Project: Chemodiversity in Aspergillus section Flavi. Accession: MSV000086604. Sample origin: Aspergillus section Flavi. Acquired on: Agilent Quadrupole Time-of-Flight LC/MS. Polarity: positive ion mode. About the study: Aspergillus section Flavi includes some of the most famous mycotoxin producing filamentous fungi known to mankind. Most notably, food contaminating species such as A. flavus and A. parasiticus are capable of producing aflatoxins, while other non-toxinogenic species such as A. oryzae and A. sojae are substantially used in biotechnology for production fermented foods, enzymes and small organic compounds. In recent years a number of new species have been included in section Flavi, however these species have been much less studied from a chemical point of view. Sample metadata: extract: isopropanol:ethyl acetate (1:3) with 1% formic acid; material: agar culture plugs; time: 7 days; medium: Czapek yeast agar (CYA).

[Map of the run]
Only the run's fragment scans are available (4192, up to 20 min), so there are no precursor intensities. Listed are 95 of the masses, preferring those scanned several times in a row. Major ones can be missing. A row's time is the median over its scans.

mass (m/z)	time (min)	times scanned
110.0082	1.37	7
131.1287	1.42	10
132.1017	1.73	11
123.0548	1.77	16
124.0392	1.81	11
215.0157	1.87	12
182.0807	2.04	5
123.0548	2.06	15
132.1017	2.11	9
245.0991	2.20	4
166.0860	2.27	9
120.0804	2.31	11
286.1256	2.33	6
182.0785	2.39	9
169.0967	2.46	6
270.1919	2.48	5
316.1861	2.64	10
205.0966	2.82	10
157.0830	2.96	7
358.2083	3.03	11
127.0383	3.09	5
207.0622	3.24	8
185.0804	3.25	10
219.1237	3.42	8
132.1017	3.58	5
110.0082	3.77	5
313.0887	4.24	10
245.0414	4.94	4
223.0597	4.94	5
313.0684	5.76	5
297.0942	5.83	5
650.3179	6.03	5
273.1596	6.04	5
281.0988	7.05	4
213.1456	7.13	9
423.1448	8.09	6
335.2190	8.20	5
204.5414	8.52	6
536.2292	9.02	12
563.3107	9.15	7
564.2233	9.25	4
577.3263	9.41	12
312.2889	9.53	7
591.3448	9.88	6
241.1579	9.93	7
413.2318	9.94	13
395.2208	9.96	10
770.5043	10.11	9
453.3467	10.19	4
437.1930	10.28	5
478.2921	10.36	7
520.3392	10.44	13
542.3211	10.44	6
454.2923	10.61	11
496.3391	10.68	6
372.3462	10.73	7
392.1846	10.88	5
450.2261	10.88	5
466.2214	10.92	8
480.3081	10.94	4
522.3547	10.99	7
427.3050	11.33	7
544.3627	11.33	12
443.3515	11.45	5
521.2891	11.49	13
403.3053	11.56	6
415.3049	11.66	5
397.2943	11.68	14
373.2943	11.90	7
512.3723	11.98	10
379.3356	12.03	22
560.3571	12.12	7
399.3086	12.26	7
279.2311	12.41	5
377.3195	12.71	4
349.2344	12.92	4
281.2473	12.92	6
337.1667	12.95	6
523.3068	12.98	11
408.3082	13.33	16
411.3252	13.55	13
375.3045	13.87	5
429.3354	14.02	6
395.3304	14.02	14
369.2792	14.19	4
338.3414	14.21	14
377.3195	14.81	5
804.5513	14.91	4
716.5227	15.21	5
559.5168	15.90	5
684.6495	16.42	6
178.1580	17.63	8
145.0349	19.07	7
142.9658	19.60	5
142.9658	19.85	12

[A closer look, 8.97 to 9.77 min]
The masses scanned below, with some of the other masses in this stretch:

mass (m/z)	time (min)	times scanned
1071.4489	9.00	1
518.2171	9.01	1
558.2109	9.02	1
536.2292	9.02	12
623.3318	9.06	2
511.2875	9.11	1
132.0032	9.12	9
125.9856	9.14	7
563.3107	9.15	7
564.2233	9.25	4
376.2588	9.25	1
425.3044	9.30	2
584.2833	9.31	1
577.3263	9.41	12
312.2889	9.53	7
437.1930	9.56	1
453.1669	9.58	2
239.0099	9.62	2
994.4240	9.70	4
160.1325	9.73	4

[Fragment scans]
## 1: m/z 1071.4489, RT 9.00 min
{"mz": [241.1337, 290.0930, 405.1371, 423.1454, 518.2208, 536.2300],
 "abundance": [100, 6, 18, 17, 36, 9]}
Best ion formula, uncertain: C62H59N10O8+. This ion alone may not settle the call.
Peak assignments:
  m/z 518.2208 C36H28N3O+
  m/z 241.1337 C15H17N2O+

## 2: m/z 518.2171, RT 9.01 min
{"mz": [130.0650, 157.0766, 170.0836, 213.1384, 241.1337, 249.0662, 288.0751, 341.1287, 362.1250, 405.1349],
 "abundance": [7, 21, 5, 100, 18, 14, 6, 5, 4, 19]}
Best ion formula, uncertain: C31H28N5O3+.
Peak assignments:
  m/z 362.1250 C19H16N5O3+
  m/z 341.1287 C22H17N2O2+
  m/z 288.0751 C17H10N3O2+
  m/z 249.0662 C15H9N2O2+
  m/z 241.1337 C15H17N2O+
  m/z 213.1384 C14H17N2+
  m/z 157.0766 C10H9N2+
  m/z 130.0650 C9H8N+

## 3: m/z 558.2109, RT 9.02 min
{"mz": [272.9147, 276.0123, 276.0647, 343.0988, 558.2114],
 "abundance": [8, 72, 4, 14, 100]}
[M+Na]+ of C31H29N5O4; a weak lead is Asperlicin, CC(C)CC1NC2N(C1=O)c1ccccc1C2(O)CC1NC(=O)c2ccccc2-n2c1nc1ccccc1c2=O or something close to it. This ion alone may not settle the call.
Peak assignments:
  m/z 558.2114 C31H29N5NaO4+ (precursor)
  m/z 343.0988 C25H13NO+•
  m/z 276.0647 C17H10NO3+

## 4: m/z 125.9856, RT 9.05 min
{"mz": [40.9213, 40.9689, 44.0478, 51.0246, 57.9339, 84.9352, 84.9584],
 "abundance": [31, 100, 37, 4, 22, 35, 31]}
Likely inorganic or metal-containing ion.

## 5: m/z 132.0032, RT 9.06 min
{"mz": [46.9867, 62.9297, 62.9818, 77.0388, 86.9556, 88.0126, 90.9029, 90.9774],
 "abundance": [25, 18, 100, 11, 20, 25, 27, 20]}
Likely inorganic or metal-containing ion.

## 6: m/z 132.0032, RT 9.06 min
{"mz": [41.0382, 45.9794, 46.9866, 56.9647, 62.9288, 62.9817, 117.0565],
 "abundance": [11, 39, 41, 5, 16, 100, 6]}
Likely inorganic or metal-containing ion.

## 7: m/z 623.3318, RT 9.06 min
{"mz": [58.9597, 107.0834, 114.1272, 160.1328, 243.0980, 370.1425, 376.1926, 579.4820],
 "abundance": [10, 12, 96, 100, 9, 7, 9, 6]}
Low-mass fragments fit 160.1328 C8H18NO2+, 114.1272 C7H16N+.

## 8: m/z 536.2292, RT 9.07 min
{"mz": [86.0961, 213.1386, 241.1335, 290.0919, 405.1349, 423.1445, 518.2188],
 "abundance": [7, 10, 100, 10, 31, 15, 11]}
Comes out with scan 3, and together they fit one molecule, C31H29N5O4, as [M+Na]+ there and [M+H]+ here. [M+H]+ of C31H29N5O4; a weak lead is Asperlicin, CC(C)CC1NC2N(C1=O)c1ccccc1C2(O)CC1NC(=O)c2ccccc2-n2c1nc1ccccc1c2=O or something close to it. Class: Pyrimidodiazepines.
Peak assignments:
  m/z 518.2188 C31H28N5O3+ loss of H2O
  m/z 423.1445 C25H19N4O3+
  m/z 290.0919 C17H12N3O2+
  m/z 241.1335 C15H17N2O+
  m/z 213.1386 C14H17N2+
  m/z 86.0961 C5H12N+

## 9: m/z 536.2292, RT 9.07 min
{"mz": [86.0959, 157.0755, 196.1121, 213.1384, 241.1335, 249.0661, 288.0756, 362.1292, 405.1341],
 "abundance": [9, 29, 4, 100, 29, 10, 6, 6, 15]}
Comes out with scan 3, and the two masses fit one molecule, C31H29N5O4, as [M+Na]+ there and [M+H]+ here. [M+H]+ of C31H29N5O4; a weak lead is Asperlicin, CC(C)CC1NC2N(C1=O)c1ccccc1C2(O)CC1NC(=O)c2ccccc2-n2c1nc1ccccc1c2=O or something close to it. A better scan would help confirm this.
Peak assignments:
  m/z 405.1341 C25H17N4O2+
  m/z 288.0756 C17H10N3O2+
  m/z 249.0661 C15H9N2O2+
  m/z 241.1335 C15H17N2O+
  m/z 213.1384 C14H17N2+
  m/z 196.1121 C14H14N+
  m/z 157.0755 C10H9N2+
  m/z 86.0959 C5H12N+

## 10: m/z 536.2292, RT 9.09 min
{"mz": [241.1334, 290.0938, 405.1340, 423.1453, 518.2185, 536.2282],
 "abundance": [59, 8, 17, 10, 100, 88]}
Appears at about the same time as scan 3, and together they fit one molecule, C31H29N5O4, as [M+Na]+ there and [M+H]+ here. [M+H]+ of C31H29N5O4; a weak lead is Asperlicin, CC(C)CC1NC2N(C1=O)c1ccccc1C2(O)CC1NC(=O)c2ccccc2-n2c1nc1ccccc1c2=O or something close to it.
Peak assignments:
  m/z 536.2282 C31H30N5O4+ (precursor)
  m/z 518.2185 C31H28N5O3+ loss of H2O
  m/z 405.1340 C25H17N4O2+
  m/z 241.1334 C15H17N2O+

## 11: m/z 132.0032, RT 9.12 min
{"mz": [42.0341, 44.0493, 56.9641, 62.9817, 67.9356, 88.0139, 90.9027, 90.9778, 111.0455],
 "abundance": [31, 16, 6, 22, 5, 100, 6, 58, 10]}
Likely inorganic or metal-containing ion. A better scan would help confirm this.

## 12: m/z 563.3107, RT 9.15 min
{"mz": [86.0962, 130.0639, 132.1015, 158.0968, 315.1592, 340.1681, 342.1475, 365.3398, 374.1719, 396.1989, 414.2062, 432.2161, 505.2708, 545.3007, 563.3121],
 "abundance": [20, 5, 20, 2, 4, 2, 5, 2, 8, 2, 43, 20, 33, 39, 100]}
C33H43N2O6+; most likely C33H42N2O6 as [M+H]+. No structure assigned. Class: Naphthopyrans.
Peak assignments:
  m/z 563.3121 C33H43N2O6+ (precursor)
  m/z 545.3007 C33H41N2O5+ loss of H2O
  m/z 432.2161 C27H30NO4+
  m/z 414.2062 C27H28NO3+
  m/z 374.1719 C21H26O6+•
  m/z 342.1475 C23H20NO2+
  m/z 340.1681 C24H22NO+
  m/z 315.1592 C19H23O4+
  m/z 158.0968 C11H12N+
  m/z 132.1015 C6H14NO2+
  m/z 130.0639 C9H8N+
  m/z 86.0962 C5H12N+

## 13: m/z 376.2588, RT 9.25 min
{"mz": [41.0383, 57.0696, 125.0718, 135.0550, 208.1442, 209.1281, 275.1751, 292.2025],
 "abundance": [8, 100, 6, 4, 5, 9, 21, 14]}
[M+H]+ of C21H33N3O3, probably CC(C)(C)C(=O)Nc1cc(NC(=O)C(C)(C)C)cc(NC(=O)C(C)(C)C)c1. Class: Benzene and substituted derivatives.
Peak assignments:
  m/z 275.1751 C16H23N2O2+ (piece *c1cc(NC(=O)C(C)(C)C)cc(NC(=O)C(C)(C)C)c1)
  m/z 209.1281 C11H17N2O2+
  m/z 208.1442 C11H18N3O+
  m/z 135.0550 C7H7N2O+
  m/z 57.0696 C4H9+ (piece *C(C)(C)C)
  m/z 41.0383 C3H5+
Ranked candidates for C21H33N3O3 [M+H]+:
  CC(C)(C)C(=O)Nc1cc(NC(=O)C(C)(C)C)cc(NC(=O)C(C)(C)C)c1 (71%)
  something else (29%)

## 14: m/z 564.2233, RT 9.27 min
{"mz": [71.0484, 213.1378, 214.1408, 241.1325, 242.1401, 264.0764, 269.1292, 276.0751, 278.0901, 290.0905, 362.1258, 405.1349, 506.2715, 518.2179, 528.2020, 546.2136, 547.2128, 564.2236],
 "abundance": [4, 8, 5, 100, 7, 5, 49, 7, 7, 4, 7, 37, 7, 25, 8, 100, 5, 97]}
C32H30N5O5+; most likely C32H29N5O5 as [M+H]+. No structure assigned. Class: Pyrimidodiazepines.
Peak assignments:
  m/z 564.2236 C32H30N5O5+ (precursor)
  m/z 546.2136 C32H28N5O4+ loss of H2O
  m/z 528.2020 C32H26N5O3+ loss of 2 H2O
  m/z 518.2179 C31H28N5O3+ loss of CH2O2
  m/z 290.0905 C17H12N3O2+
  m/z 276.0751 C16H10N3O2+
  m/z 264.0764 C15H10N3O2+
  m/z 242.1401 C13H16N5+
  m/z 241.1325 C15H17N2O+
  m/z 213.1378 C14H17N2+
  m/z 71.0484 C4H7O+

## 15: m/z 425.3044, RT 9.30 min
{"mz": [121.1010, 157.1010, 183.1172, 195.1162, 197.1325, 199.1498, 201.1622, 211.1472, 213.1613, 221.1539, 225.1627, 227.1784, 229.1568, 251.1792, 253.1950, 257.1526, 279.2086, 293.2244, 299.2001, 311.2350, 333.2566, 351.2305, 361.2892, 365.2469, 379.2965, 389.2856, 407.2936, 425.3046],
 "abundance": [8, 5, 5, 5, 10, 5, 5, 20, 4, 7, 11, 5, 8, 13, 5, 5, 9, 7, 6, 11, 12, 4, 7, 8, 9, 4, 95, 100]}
The ion is C28H41O3+. Class: Steroids and steroid derivatives.
Peak assignments:
  m/z 425.3046 C28H41O3+ (precursor)
  m/z 407.2936 C28H39O2+ loss of H2O
  m/z 365.2469 C25H33O2+ loss of C3H8O
  m/z 361.2892 C27H37+ loss of CH2O2 + H2O
  m/z 351.2305 C24H31O2+ loss of C4H10O
  m/z 333.2566 C25H33+ loss of C3H8O3
  m/z 311.2350 C22H31O+
  m/z 299.2001 C20H27O2+
  m/z 257.1526 C17H21O2+
  m/z 253.1950 C19H25+
  m/z 251.1792 C19H23+
  m/z 227.1784 C17H23+
  m/z 225.1627 C17H21+
  m/z 221.1539 C14H21O2+
  m/z 211.1472 C16H19+
  m/z 197.1325 C15H17+
  m/z 195.1162 C15H15+
  m/z 183.1172 C14H15+
  m/z 157.1010 C12H13+
  m/z 121.1010 C9H13+

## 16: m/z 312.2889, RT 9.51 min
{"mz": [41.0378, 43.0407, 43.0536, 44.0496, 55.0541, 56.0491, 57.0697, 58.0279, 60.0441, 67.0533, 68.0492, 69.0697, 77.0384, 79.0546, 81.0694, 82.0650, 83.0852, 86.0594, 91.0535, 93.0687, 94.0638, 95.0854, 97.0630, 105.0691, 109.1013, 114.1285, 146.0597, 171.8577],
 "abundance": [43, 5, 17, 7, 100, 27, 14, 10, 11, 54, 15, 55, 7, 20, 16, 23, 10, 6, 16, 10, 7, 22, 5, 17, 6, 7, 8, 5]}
C19H38NO2+; most likely C19H37NO2 as [M+H]+. No structure assigned.
Peak assignments:
  m/z 109.1013 C8H13+
  m/z 105.0691 C8H9+
  m/z 95.0854 C7H11+
  m/z 93.0687 C7H9+
  m/z 91.0535 C7H7+
  m/z 86.0594 C4H8NO+
  m/z 83.0852 C6H11+
  m/z 82.0650 C5H8N+
  m/z 81.0694 C6H9+
  m/z 79.0546 C6H7+
  m/z 77.0384 C6H5+
  m/z 69.0697 C5H9+
  m/z 68.0492 C4H6N+
  m/z 67.0533 C5H7+
  m/z 60.0441 C2H6NO+
  m/z 58.0279 C2H4NO+
  m/z 57.0697 C4H9+
  m/z 56.0491 C3H6N+
  m/z 55.0541 C4H7+
  m/z 44.0496 C2H6N+
  m/z 43.0536 C3H7+
  m/z 41.0378 C3H5+

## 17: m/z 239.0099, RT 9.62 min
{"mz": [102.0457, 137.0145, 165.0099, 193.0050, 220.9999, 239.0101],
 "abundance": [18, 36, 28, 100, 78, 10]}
C11H8ClO4+; most likely C11H7ClO4 as [M+H]+. No structure assigned.
Peak assignments:
  m/z 239.0101 C11H8ClO4+ (precursor)
  m/z 220.9999 C11H6ClO3+ loss of H2O
  m/z 193.0050 C10H6ClO2+ loss of CH2O2
  m/z 165.0099 C9H6ClO+ loss of C2H2O3
  m/z 137.0145 C8H6Cl+
  m/z 102.0457 C8H6+•

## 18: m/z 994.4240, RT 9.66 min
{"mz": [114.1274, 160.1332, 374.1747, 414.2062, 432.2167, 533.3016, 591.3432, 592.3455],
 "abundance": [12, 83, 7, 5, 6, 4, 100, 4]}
Low-mass fragments fit 160.1332 C8H18NO2+, 114.1274 C7H16N+.

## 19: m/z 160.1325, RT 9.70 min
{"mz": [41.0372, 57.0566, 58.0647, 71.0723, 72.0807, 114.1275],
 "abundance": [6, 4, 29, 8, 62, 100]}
The ion is C8H18NO2+. Class: Carboxylic acids and derivatives.
Peak assignments:
  m/z 114.1275 C7H16N+ loss of CH2O2
  m/z 72.0807 C4H10N+ loss of C4H8O2
  m/z 58.0647 C3H8N+

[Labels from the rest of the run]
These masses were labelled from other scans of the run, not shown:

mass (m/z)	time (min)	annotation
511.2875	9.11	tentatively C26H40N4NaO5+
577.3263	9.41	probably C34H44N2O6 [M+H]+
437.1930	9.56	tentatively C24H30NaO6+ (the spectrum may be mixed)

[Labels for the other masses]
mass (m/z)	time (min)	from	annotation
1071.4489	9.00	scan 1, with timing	probably [2M+H]+ of the molecule that gives 536.2292 (tentatively Asperlicin or an isomer)
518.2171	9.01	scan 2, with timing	probably [M+H-H2O]+ of the molecule that gives 536.2292 (tentatively Asperlicin or an isomer)
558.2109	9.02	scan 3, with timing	probably [M+Na]+ of the molecule that gives 536.2292 (tentatively Asperlicin or an isomer)
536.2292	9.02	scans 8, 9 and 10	tentatively Asperlicin or an isomer, C31H29N5O4 [M+H]+
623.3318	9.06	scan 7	unknown
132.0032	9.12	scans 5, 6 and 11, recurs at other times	probably an inorganic or metal-containing ion (perhaps background, or a peak's tail)
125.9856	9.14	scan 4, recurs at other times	probably an inorganic or metal-containing ion (perhaps background, or a peak's tail)
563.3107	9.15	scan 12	probably C33H42N2O6 [M+H]+
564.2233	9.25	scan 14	probably C32H29N5O5 [M+H]+
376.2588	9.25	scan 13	likely CC(C)(C)C(=O)Nc1cc(NC(=O)C(C)(C)C)cc(NC(=O)C(C)(C)C)c1, C21H33N3O3 [M+H]+, usually a lab contaminant
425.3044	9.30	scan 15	C28H41O3+
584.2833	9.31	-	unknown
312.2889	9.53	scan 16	probably C19H37NO2 [M+H]+
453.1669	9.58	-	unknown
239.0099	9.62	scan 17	probably C11H7ClO4 [M+H]+
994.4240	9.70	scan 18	unknown
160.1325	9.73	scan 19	C8H18NO2+

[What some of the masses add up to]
- At 9.02 min, 4 masses probably come from one molecule, tentatively Asperlicin or an isomer (C31H29N5O4): 536.2292 [M+H]+, 558.2109 [M+Na]+, 518.2171 [M+H-H2O]+ and 1071.4489 [2M+H]+.